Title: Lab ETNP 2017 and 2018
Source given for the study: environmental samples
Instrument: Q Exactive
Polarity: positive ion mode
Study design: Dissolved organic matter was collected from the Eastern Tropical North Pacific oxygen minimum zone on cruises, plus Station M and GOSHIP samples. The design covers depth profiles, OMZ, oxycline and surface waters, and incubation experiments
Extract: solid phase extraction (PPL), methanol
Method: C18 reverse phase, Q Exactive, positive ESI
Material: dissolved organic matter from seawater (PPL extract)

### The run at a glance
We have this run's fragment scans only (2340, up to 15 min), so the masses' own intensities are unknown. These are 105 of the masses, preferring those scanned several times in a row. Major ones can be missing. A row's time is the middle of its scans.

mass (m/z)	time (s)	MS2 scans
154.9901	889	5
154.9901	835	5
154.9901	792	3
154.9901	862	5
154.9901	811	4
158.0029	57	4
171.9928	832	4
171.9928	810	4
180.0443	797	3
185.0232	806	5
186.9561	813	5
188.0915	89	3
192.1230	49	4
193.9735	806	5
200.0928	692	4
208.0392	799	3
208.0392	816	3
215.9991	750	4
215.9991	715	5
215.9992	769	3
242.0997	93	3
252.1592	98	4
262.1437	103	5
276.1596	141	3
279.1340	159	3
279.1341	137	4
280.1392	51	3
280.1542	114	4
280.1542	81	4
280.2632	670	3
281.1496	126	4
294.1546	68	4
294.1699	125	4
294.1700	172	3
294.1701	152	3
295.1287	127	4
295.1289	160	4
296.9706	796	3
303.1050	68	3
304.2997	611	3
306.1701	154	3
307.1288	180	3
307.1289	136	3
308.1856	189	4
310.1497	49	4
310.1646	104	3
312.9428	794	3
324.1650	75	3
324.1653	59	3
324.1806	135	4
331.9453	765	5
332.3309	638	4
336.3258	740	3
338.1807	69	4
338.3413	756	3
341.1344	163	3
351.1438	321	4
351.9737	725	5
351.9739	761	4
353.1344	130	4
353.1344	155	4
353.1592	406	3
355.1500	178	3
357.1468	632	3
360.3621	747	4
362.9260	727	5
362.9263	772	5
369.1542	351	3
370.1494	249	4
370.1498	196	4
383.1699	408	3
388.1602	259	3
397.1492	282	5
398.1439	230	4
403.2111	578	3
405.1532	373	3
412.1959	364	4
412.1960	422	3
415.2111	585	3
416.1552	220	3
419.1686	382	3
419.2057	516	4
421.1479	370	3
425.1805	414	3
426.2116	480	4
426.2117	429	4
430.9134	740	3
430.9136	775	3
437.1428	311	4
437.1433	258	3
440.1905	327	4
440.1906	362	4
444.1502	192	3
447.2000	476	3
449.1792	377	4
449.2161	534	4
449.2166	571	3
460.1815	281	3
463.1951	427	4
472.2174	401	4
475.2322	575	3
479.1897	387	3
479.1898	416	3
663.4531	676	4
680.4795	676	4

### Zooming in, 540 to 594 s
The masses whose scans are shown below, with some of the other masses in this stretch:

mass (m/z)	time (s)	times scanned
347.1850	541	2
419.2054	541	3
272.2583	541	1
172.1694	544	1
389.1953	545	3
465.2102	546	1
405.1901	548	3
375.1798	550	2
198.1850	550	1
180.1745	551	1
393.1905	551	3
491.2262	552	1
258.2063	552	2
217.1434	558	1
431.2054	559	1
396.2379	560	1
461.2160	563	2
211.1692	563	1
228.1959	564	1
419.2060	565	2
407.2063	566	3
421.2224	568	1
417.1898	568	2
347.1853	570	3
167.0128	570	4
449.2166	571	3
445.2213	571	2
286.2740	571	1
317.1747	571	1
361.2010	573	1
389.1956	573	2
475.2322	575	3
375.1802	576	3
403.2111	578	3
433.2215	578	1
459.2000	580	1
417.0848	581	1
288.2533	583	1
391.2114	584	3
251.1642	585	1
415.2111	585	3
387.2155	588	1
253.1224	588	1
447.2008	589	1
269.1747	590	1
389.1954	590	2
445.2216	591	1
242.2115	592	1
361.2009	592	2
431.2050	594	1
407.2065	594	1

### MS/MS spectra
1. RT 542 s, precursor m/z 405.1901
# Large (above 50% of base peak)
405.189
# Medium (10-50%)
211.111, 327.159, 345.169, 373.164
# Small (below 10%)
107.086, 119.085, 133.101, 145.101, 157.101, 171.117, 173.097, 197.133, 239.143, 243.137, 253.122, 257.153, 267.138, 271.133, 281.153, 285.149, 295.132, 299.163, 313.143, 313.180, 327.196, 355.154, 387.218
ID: Ion formula C22H29O7+; adduct and structure open.
Peak assignments: 107.086 = C8H11+; 119.085 = C9H11+; 133.101 = C10H13+; 145.101 = C11H13+; 157.101 = C12H13+; 171.117 = C13H15+; 173.097 = C12H13O+; 197.133 = C15H17+; 211.111 = C15H15O+ (C7H14O6 lost); 239.143 = C17H19O+ (C5H10O6 lost); 243.137 = C16H19O2+ (C6H10O5 lost); 253.122 = C17H17O2+ (C5H12O5 lost); 257.153 = C17H21O2+ (C5H8O5 lost); 267.138 = C18H19O2+ (C4H10O5 lost); 271.133 = C17H19O3+ (C5H10O4 lost); 281.153 = C19H21O2+ (C3H8O5 lost); 285.149 = C18H21O3+ (C4H8O4 lost); 313.143 = C19H21O4+ (C3H8O3 lost); 313.180 = C20H25O3+ (C2H4O4 lost); 327.159 = C20H23O4+ (C2H6O3 lost); 327.196 = C21H27O3+ (CH2O4 lost); 345.169 = C20H25O5+ (C2H4O2 lost); 355.154 = C21H23O5+; 373.164 = C21H25O6+ (CH4O lost); 405.189 = precursor

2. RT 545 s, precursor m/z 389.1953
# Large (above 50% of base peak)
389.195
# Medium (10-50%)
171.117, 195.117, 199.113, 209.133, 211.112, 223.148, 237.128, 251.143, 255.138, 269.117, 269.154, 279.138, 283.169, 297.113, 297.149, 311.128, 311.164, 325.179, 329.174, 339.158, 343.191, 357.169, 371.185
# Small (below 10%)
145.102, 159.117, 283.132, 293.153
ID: Ion formula C22H29O6+; adduct and structure open.
Peak assignments: 145.102 = C11H13+; 159.117 = C12H15+; 171.117 = C13H15+; 195.117 = C15H15+ (C7H14O6 lost); 209.133 = C16H17+ (C6H12O6 lost); 211.112 = C15H15O+ (C7H14O5 lost); 223.148 = C17H19+ (C5H10O6 lost); 237.128 = C17H17O+ (C5H12O5 lost); 251.143 = C18H19O+ (C4H10O5 lost); 255.138 = C17H19O2+ (C5H10O4 lost); 269.117 = C17H17O3+ (C5H12O3 lost); 269.154 = C18H21O2+ (C4H8O4 lost); 279.138 = C19H19O2+; 283.132 = C18H19O3+ (C4H10O3 lost); 283.169 = C19H23O2+ (C3H6O4 lost); 293.153 = C20H21O2+; 297.149 = C19H21O3+ (C3H8O3 lost); 311.128 = C19H19O4+; 311.164 = C20H23O3+ (C2H6O3 lost); 325.179 = C21H25O3+ (CH2O2 + H2O lost); 329.174 = C20H25O4+ (C2H4O2 lost); 339.158 = C21H23O4+; 357.169 = C21H25O5+ (CH4O lost); 371.185 = C22H27O5+ (H2O lost); 389.195 = precursor

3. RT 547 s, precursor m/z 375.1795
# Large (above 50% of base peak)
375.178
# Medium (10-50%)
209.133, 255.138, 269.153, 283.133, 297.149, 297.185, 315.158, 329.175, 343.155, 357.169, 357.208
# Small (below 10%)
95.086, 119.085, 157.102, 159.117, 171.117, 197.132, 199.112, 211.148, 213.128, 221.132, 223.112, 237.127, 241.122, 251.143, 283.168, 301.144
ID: Ion formula C21H27O6+; adduct and structure open.
Peak assignments: 95.086 = C7H11+; 119.085 = C9H11+; 157.102 = C12H13+; 159.117 = C12H15+; 171.117 = C13H15+; 197.132 = C15H17+ (C6H10O6 lost); 199.112 = C14H15O+ (C7H12O5 lost); 209.133 = C16H17+ (C5H10O6 lost); 211.148 = C16H19+ (C5H8O6 lost); 213.128 = C15H17O+ (C6H10O5 lost); 221.132 = C17H17+ (C4H10O6 lost); 223.112 = C16H15O+ (C5H12O5 lost); 237.127 = C17H17O+ (C4H10O5 lost); 241.122 = C16H17O2+ (C5H10O4 lost); 251.143 = C18H19O+ (C3H8O5 lost); 255.138 = C17H19O2+ (C4H8O4 lost); 269.153 = C18H21O2+ (C3H6O4 lost); 283.133 = C18H19O3+ (C3H8O3 lost); 283.168 = C19H23O2+ (C2H4O4 lost); 297.149 = C19H21O3+ (C2H6O3 lost); 297.185 = C20H25O2+ (CH2O4 lost); 301.144 = C18H21O4+ (C3H6O2 lost); 329.175 = C20H25O4+ (CH2O2 lost); 343.155 = C20H23O5+ (CH4O lost); 357.169 = C21H25O5+ (H2O lost); 375.178 = precursor

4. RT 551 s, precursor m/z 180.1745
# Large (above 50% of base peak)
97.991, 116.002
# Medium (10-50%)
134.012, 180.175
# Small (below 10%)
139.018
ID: Ion formula C12H22N+; adduct and structure open. This scan alone may not settle the call. Much of the strong signal is not assigned to this ion.

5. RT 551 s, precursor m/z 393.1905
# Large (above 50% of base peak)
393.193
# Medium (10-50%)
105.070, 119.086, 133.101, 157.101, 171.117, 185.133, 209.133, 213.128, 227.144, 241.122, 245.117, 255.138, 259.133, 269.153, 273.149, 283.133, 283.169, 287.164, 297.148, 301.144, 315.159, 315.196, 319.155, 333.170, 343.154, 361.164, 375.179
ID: Likely formula C21H28O7 ([M+H]+, ion C21H29O7+).
Peak assignments: 105.070 = C8H9+; 119.086 = C9H11+; 133.101 = C10H13+; 157.101 = C12H13+; 171.117 = C13H15+; 185.133 = C14H17+; 209.133 = C16H17+ (C5H12O7 lost); 213.128 = C15H17O+ (C6H12O6 lost); 227.144 = C16H19O+ (C5H10O6 lost); 241.122 = C16H17O2+ (C5H12O5 lost); 245.117 = C15H17O3+ (C6H12O4 lost); 255.138 = C17H19O2+ (C4H10O5 lost); 259.133 = C16H19O3+ (C5H10O4 lost); 269.153 = C18H21O2+ (C3H8O5 lost); 273.149 = C17H21O3+ (C4H8O4 lost); 283.133 = C18H19O3+; 283.169 = C19H23O2+ (C2H6O5 lost); 287.164 = C18H23O3+ (C3H6O4 lost); 297.148 = C19H21O3+; 301.144 = C18H21O4+ (C3H8O3 lost); 315.159 = C19H23O4+ (C2H6O3 lost); 315.196 = C20H27O3+ (CH2O4 lost); 319.155 = C18H23O5+ (C3H6O2 lost); 333.170 = C19H25O5+ (C2H4O2 lost); 343.154 = C20H23O5+; 361.164 = C20H25O6+ (CH4O lost); 393.193 = precursor

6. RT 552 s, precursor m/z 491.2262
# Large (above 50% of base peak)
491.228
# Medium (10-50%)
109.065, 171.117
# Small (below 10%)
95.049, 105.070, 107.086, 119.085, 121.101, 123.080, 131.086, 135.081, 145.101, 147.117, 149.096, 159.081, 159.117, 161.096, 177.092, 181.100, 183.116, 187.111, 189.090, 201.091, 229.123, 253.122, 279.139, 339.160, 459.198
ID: Best ion formula, uncertain: C26H35O9+. This scan alone may not settle the call.
Peak assignments: 95.049 = C6H7O+; 105.070 = C8H9+; 107.086 = C8H11+; 109.065 = C7H9O+; 119.085 = C9H11+; 121.101 = C9H13+; 123.080 = C8H11O+; 131.086 = C10H11+; 135.081 = C9H11O+; 145.101 = C11H13+; 147.117 = C11H15+; 149.096 = C10H13O+; 159.081 = C11H11O+; 159.117 = C12H15+; 161.096 = C11H13O+; 171.117 = C13H15+; 177.092 = C11H13O2+; 183.116 = C14H15+; 187.111 = C13H15O+; 189.090 = C12H13O2+; 201.091 = C13H13O2+; 229.123 = C15H17O2+; 253.122 = C17H17O2+; 279.139 = C19H19O2+; 339.160 = C21H23O4+ (C5H12O5 lost); 491.228 = precursor

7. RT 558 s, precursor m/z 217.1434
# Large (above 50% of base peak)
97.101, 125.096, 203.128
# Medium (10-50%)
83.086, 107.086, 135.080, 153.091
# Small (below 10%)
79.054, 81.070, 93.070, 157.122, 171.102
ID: Likely Dimethyl azelate, COC(=O)CCCCCCCC(=O)OC (C11H20O4, [M+H]+). Class: Fatty Acyls.
Peak assignments: 79.054 = C6H7+; 81.070 = C6H9+ (C5H12O4 lost); 83.086 = C6H11+ (C5H10O4 lost); 93.070 = C7H9+; 97.101 = C7H13+ (C4H8O4 lost); 107.086 = C8H11+; 125.096 = C8H13O+ (C3H8O3 lost); 135.080 = C9H11O+; 153.091 = C9H13O2+; 157.122 = C9H17O2+ (C2H4O2 lost); 171.102 = C9H15O3+ (C2H6O lost); 203.128 = C10H19O4+ (CH2 lost)
Candidates for C11H20O4 [M+H]+, with the chance of each: Dimethyl azelate, COC(=O)CCCCCCCC(=O)OC 0.71; 10-Methoxy-10-oxodecanoic acid, COC(=O)CCCCCCCCC(=O)O 0.04; other 0.25

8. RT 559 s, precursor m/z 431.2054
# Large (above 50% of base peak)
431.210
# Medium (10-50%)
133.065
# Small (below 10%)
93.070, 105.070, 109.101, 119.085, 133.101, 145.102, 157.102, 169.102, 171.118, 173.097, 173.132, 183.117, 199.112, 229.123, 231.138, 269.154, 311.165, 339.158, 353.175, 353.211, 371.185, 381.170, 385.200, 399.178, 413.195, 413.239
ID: Mass differences fit H2O to 413.195, CH2O2 to 385.200, C2H4O2 to 371.185, C6H10O5 to 269.154. By mass alone: 173.132 C13H17+, 157.102 C12H13+, 145.102 C11H13+, 133.101 C10H13+, 119.085 C9H11+, 109.101 C8H13+, 105.070 C8H9+, 93.070 C7H9+. Formula: undetermined. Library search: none.

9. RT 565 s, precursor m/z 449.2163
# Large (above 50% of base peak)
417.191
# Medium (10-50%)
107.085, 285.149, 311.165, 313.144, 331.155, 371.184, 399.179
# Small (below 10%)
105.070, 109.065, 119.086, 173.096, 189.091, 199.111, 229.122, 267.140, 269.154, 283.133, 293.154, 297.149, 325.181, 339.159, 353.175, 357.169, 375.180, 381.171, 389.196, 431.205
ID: Mass differences fit CH4O to 417.191. Formula candidates: C24H33O8+, score 0.86. The first would be C24H32O8 as [M+H]+. Assuming C24H33O8+: fragments: 417.191 C23H29O7+, 389.196 C22H29O6+, 375.180 C21H27O6+, 357.169 C21H25O5+, 353.175 C22H25O4+, 339.159 C21H23O4+, 331.155 C19H23O5+, 325.181 C21H25O3+, 313.144 C19H21O4+, 311.165 C20H23O3+, 297.149 C19H21O3+, 285.149 C18H21O3+, 283.133 C18H19O3+, 269.154 C18H21O2+, 229.122 C15H17O2+, 199.111 C14H15O+, 189.091 C12H13O2+, 173.096 C12H13O+, 119.086 C9H11+, 109.065 C7H9O+, 107.085 C8H11+, 105.070 C8H9+. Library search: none.

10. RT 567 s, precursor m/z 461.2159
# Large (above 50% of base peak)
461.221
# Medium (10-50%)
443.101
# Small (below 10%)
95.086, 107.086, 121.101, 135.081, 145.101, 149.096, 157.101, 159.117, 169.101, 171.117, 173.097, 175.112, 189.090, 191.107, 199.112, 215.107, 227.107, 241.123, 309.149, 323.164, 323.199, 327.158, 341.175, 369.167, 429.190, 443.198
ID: Mass differences fit CH4O to 429.190. By mass alone: 171.117 C13H15+, 169.101 C13H13+, 159.117 C12H15+, 157.101 C12H13+, 149.096 C10H13O+, 145.101 C11H13+, 135.081 C9H11O+, 121.101 C9H13+, 107.086 C8H11+, 95.086 C7H11+. Formula: undetermined. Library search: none.

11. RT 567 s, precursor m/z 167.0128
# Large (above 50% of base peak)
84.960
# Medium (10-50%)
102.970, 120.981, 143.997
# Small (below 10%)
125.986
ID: Reads as inorganic or metal-containing ion.

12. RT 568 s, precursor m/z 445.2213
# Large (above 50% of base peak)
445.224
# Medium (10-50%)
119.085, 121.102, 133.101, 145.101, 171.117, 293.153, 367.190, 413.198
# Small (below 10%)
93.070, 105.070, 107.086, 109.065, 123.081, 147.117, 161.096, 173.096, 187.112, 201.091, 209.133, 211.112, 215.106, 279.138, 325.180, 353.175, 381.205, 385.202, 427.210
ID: Best ion formula, uncertain: C25H33O7+.
Peak assignments: 93.070 = C7H9+; 105.070 = C8H9+; 107.086 = C8H11+; 109.065 = C7H9O+; 119.085 = C9H11+; 121.102 = C9H13+; 123.081 = C8H11O+; 133.101 = C10H13+; 145.101 = C11H13+; 147.117 = C11H15+; 161.096 = C11H13O+; 171.117 = C13H15+; 173.096 = C12H13O+; 187.112 = C13H15O+; 201.091 = C13H13O2+; 209.133 = C16H17+; 211.112 = C15H15O+; 215.106 = C14H15O2+; 279.138 = C19H19O2+ (C6H14O5 lost); 293.153 = C20H21O2+ (C5H12O5 lost); 325.180 = C21H25O3+ (C4H8O4 lost); 353.175 = C22H25O4+ (C3H8O3 lost); 367.190 = C23H27O4+ (C2H6O3 lost); 445.224 = precursor

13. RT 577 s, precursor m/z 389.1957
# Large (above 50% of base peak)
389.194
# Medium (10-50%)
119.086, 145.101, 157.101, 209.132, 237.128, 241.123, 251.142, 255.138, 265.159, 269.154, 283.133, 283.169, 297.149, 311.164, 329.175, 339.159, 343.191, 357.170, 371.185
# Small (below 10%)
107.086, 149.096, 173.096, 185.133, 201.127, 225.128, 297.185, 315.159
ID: Ion formula C22H29O6+; adduct and structure open.
Peak assignments: 107.086 = C8H11+; 119.086 = C9H11+; 145.101 = C11H13+; 149.096 = C10H13O+; 157.101 = C12H13+; 173.096 = C12H13O+; 185.133 = C14H17+; 201.127 = C14H17O+ (C8H12O5 lost); 209.132 = C16H17+ (C6H12O6 lost); 225.128 = C16H17O+ (C6H12O5 lost); 237.128 = C17H17O+ (C5H12O5 lost); 241.123 = C16H17O2+ (C6H12O4 lost); 251.142 = C18H19O+ (C4H10O5 lost); 255.138 = C17H19O2+ (C5H10O4 lost); 265.159 = C19H21O+ (C3H8O5 lost); 269.154 = C18H21O2+ (C4H8O4 lost); 283.133 = C18H19O3+ (C4H10O3 lost); 283.169 = C19H23O2+ (C3H6O4 lost); 297.149 = C19H21O3+ (C3H8O3 lost); 297.185 = C20H25O2+ (C2H4O4 lost); 311.164 = C20H23O3+ (C2H6O3 lost); 315.159 = C19H23O4+ (C3H6O2 lost); 329.175 = C20H25O4+ (C2H4O2 lost); 339.159 = C21H23O4+; 343.191 = C21H27O4+ (CH2O2 lost); 357.170 = C21H25O5+ (CH4O lost); 371.185 = C22H27O5+ (H2O lost); 389.194 = precursor

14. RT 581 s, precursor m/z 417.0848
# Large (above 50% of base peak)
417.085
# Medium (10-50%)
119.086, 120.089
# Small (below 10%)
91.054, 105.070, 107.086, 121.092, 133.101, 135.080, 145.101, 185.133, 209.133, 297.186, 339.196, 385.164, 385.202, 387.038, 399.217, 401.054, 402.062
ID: By mass alone: 135.080 C9H11O+, 119.086 C9H11+, 107.086 C8H11+, 91.054 C7H7+. Formula candidates: C20H18ClN2O6+, score 0.30. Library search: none.

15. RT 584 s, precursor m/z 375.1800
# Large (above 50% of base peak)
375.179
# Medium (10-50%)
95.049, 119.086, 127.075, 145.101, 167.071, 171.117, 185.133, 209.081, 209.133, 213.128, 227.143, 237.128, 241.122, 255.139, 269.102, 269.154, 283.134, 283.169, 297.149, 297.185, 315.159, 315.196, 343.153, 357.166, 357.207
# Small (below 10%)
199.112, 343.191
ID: Ion formula C21H27O6+; adduct and structure open.
Peak assignments: 95.049 = C6H7O+; 119.086 = C9H11+; 127.075 = C7H11O2+; 145.101 = C11H13+; 167.071 = C9H11O3+; 171.117 = C13H15+; 185.133 = C14H17+ (C7H10O6 lost); 199.112 = C14H15O+ (C7H12O5 lost); 209.081 = C11H13O4+ (C10H14O2 lost); 209.133 = C16H17+ (C5H10O6 lost); 213.128 = C15H17O+ (C6H10O5 lost); 227.143 = C16H19O+ (C5H8O5 lost); 237.128 = C17H17O+ (C4H10O5 lost); 241.122 = C16H17O2+ (C5H10O4 lost); 255.139 = C17H19O2+ (C4H8O4 lost); 269.102 = C13H17O6+ (C8H10 lost); 269.154 = C18H21O2+ (C3H6O4 lost); 283.134 = C18H19O3+ (C3H8O3 lost); 283.169 = C19H23O2+ (C2H4O4 lost); 297.149 = C19H21O3+ (C2H6O3 lost); 297.185 = C20H25O2+ (CH2O4 lost); 315.159 = C19H23O4+ (C2H4O2 lost); 375.179 = precursor

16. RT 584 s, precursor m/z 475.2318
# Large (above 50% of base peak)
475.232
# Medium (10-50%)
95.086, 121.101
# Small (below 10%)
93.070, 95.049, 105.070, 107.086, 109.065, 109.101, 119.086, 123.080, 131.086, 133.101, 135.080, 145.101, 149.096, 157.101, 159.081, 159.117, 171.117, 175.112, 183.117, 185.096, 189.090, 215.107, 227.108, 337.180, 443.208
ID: Likely formula C26H34O8 ([M+H]+, ion C26H35O8+).
Peak assignments: 93.070 = C7H9+; 95.049 = C6H7O+; 95.086 = C7H11+; 105.070 = C8H9+; 107.086 = C8H11+; 109.065 = C7H9O+; 109.101 = C8H13+; 119.086 = C9H11+; 121.101 = C9H13+; 123.080 = C8H11O+; 131.086 = C10H11+; 133.101 = C10H13+; 135.080 = C9H11O+; 145.101 = C11H13+; 149.096 = C10H13O+; 157.101 = C12H13+; 159.081 = C11H11O+; 159.117 = C12H15+; 171.117 = C13H15+; 175.112 = C12H15O+; 183.117 = C14H15+; 185.096 = C13H13O+; 189.090 = C12H13O2+; 215.107 = C14H15O2+; 227.108 = C15H15O2+; 337.180 = C22H25O3+ (C4H10O5 lost); 475.232 = precursor
Candidates for C26H34O8 [M+H]+, with the chance of each: Terretonin D, C=C1CC2C3(C)CCC(=O)C(C)(C)C3C(=O)C(O)C2(C)C2C(=O)OC(C)(C(=O)OC)C(=O)C12C 0.42; Terreustoxin E, C=C1CC2C3(C)CCC(=O)C(C)(C)C3C(=O)C(O)C2(C)C2(C(=O)OC)C(=O)C(C)OC(=O)C12C 0.20; Eupeniacetal B, C=C(C)C1=CCC2(C)C3C(=O)OC4OC(C)(C(=O)OC)C(=O)C(C)(CC2C1(C)CCC(=O)O)C43 0.03; other 0.35

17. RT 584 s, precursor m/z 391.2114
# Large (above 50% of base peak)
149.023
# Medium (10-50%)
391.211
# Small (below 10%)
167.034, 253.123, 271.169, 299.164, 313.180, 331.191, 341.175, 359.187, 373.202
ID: Ion formula C22H31O6+; adduct and structure open.
Peak assignments: 149.023 = C8H5O3+; 167.034 = C8H7O4+; 271.169 = C18H23O2+ (C4H8O4 lost); 299.164 = C19H23O3+ (C3H8O3 lost); 313.180 = C20H25O3+ (C2H6O3 lost); 331.191 = C20H27O4+ (C2H4O2 lost); 341.175 = C21H25O4+; 373.202 = C22H29O5+ (H2O lost); 391.211 = precursor

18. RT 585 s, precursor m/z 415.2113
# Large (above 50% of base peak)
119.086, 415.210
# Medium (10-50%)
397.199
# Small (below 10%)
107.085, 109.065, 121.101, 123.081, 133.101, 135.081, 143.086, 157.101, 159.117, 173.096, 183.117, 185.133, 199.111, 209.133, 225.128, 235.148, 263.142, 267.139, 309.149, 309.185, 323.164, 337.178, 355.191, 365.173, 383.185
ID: Ion formula C24H31O6+; adduct and structure open.
Peak assignments: 107.085 = C8H11+; 109.065 = C7H9O+; 119.086 = C9H11+; 121.101 = C9H13+; 123.081 = C8H11O+; 133.101 = C10H13+; 135.081 = C9H11O+; 143.086 = C11H11+; 157.101 = C12H13+; 159.117 = C12H15+; 173.096 = C12H13O+; 183.117 = C14H15+; 185.133 = C14H17+; 199.111 = C14H15O+; 209.133 = C16H17+; 225.128 = C16H17O+ (C8H14O5 lost); 235.148 = C18H19+ (C6H12O6 lost); 263.142 = C19H19O+ (C5H12O5 lost); 309.149 = C20H21O3+ (C4H10O3 lost); 309.185 = C21H25O2+ (C3H6O4 lost); 323.164 = C21H23O3+ (C3H8O3 lost); 355.191 = C22H27O4+ (C2H4O2 lost); 383.185 = C23H27O5+ (CH4O lost); 415.210 = precursor

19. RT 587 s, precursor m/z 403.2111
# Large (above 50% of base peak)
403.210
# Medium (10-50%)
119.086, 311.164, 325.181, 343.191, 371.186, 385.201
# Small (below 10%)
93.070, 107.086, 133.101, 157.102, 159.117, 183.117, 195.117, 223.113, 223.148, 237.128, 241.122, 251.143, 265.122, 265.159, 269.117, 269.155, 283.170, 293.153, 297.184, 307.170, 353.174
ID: Ion formula C23H31O6+; adduct and structure open.
Peak assignments: 93.070 = C7H9+; 107.086 = C8H11+; 119.086 = C9H11+; 133.101 = C10H13+; 157.102 = C12H13+; 159.117 = C12H15+; 183.117 = C14H15+; 195.117 = C15H15+; 223.148 = C17H19+ (C6H12O6 lost); 237.128 = C17H17O+ (C6H14O5 lost); 241.122 = C16H17O2+ (C7H14O4 lost); 251.143 = C18H19O+ (C5H12O5 lost); 265.159 = C19H21O+ (C4H10O5 lost); 269.117 = C17H17O3+ (C6H14O3 lost); 269.155 = C18H21O2+ (C5H10O4 lost); 283.170 = C19H23O2+ (C4H8O4 lost); 293.153 = C20H21O2+; 297.184 = C20H25O2+ (C3H6O4 lost); 307.170 = C21H23O2+; 311.164 = C20H23O3+ (C3H8O3 lost); 325.181 = C21H25O3+ (C2H6O3 lost); 343.191 = C21H27O4+ (C2H4O2 lost); 353.174 = C22H25O4+; 371.186 = C22H27O5+ (CH4O lost); 385.201 = C23H29O5+ (H2O lost); 403.210 = precursor

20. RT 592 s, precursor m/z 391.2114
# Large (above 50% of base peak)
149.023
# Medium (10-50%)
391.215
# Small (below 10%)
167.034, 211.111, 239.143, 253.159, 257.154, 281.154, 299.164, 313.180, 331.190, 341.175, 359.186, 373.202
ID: Ion formula C22H31O6+; adduct and structure open.
Peak assignments: 149.023 = C8H5O3+; 167.034 = C8H7O4+; 211.111 = C15H15O+ (C7H16O5 lost); 239.143 = C17H19O+ (C5H12O5 lost); 253.159 = C18H21O+ (C4H10O5 lost); 257.154 = C17H21O2+ (C5H10O4 lost); 281.154 = C19H21O2+; 299.164 = C19H23O3+ (C3H8O3 lost); 313.180 = C20H25O3+ (C2H6O3 lost); 331.190 = C20H27O4+ (C2H4O2 lost); 341.175 = C21H25O4+; 359.186 = C21H27O5+ (CH4O lost); 373.202 = C22H29O5+ (H2O lost); 391.215 = precursor

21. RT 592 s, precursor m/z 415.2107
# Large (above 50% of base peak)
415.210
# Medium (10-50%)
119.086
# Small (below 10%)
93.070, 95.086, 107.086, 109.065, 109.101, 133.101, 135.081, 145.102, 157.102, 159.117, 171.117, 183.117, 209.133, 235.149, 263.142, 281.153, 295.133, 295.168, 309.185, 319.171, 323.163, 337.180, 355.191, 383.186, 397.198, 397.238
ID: Best ion formula, uncertain: C24H31O6+.
Peak assignments: 93.070 = C7H9+; 95.086 = C7H11+; 107.086 = C8H11+; 109.065 = C7H9O+; 109.101 = C8H13+; 119.086 = C9H11+; 133.101 = C10H13+; 135.081 = C9H11O+; 145.102 = C11H13+; 157.102 = C12H13+; 159.117 = C12H15+; 171.117 = C13H15+; 183.117 = C14H15+; 209.133 = C16H17+; 235.149 = C18H19+ (C6H12O6 lost); 281.153 = C19H21O2+ (C5H10O4 lost); 295.133 = C19H19O3+ (C5H12O3 lost); 309.185 = C21H25O2+ (C3H6O4 lost); 337.180 = C22H25O3+ (C2H6O3 lost); 355.191 = C22H27O4+ (C2H4O2 lost); 383.186 = C23H27O5+ (CH4O lost); 415.210 = precursor

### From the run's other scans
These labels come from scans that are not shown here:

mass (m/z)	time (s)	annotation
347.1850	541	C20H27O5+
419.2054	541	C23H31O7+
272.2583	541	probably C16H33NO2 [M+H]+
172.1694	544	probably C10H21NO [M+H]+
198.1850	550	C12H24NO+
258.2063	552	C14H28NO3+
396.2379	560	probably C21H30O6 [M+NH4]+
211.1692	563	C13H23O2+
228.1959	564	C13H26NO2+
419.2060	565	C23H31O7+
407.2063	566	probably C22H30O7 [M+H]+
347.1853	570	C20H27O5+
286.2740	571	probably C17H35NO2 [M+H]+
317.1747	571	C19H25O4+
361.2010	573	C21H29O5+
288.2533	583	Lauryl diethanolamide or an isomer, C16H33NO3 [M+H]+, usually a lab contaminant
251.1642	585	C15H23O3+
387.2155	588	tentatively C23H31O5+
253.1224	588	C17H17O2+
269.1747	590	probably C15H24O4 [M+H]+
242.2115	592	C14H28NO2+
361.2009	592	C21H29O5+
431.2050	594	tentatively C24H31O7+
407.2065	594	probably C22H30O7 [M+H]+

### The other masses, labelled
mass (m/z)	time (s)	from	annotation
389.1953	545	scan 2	C22H29O6+
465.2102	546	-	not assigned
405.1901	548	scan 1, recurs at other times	C22H29O7+ (perhaps background, or a peak's tail)
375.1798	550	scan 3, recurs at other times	C21H27O6+ (perhaps background, or a peak's tail)
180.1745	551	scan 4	probably C12H22N+ (the spectrum may be mixed)
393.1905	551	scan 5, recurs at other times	probably C21H28O7 [M+H]+ (perhaps background, or a peak's tail)
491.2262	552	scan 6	tentatively C26H35O9+
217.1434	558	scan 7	likely Dimethyl azelate, C11H20O4 [M+H]+
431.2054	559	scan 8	not assigned
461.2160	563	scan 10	not assigned
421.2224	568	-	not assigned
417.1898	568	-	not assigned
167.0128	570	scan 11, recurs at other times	probably an inorganic or metal-containing ion (perhaps background, or a peak's tail)
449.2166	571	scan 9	not assigned
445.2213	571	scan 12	tentatively C25H33O7+
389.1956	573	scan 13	C22H29O6+
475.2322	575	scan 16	probably C26H34O8 [M+H]+
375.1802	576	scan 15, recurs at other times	C21H27O6+ (perhaps background, or a peak's tail)
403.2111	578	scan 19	C23H31O6+
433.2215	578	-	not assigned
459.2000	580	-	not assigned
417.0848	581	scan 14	not assigned
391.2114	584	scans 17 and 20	C22H31O6+
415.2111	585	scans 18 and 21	C24H31O6+
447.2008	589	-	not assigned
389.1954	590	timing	probably [M+H-H2O]+ of the molecule that gives 407.2065 (C22H30O7)
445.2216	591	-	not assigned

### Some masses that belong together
- At 594 s, 2 masses probably come from one molecule, C22H30O7: 407.2065 [M+H]+ and 389.1954 [M+H-H2O]+.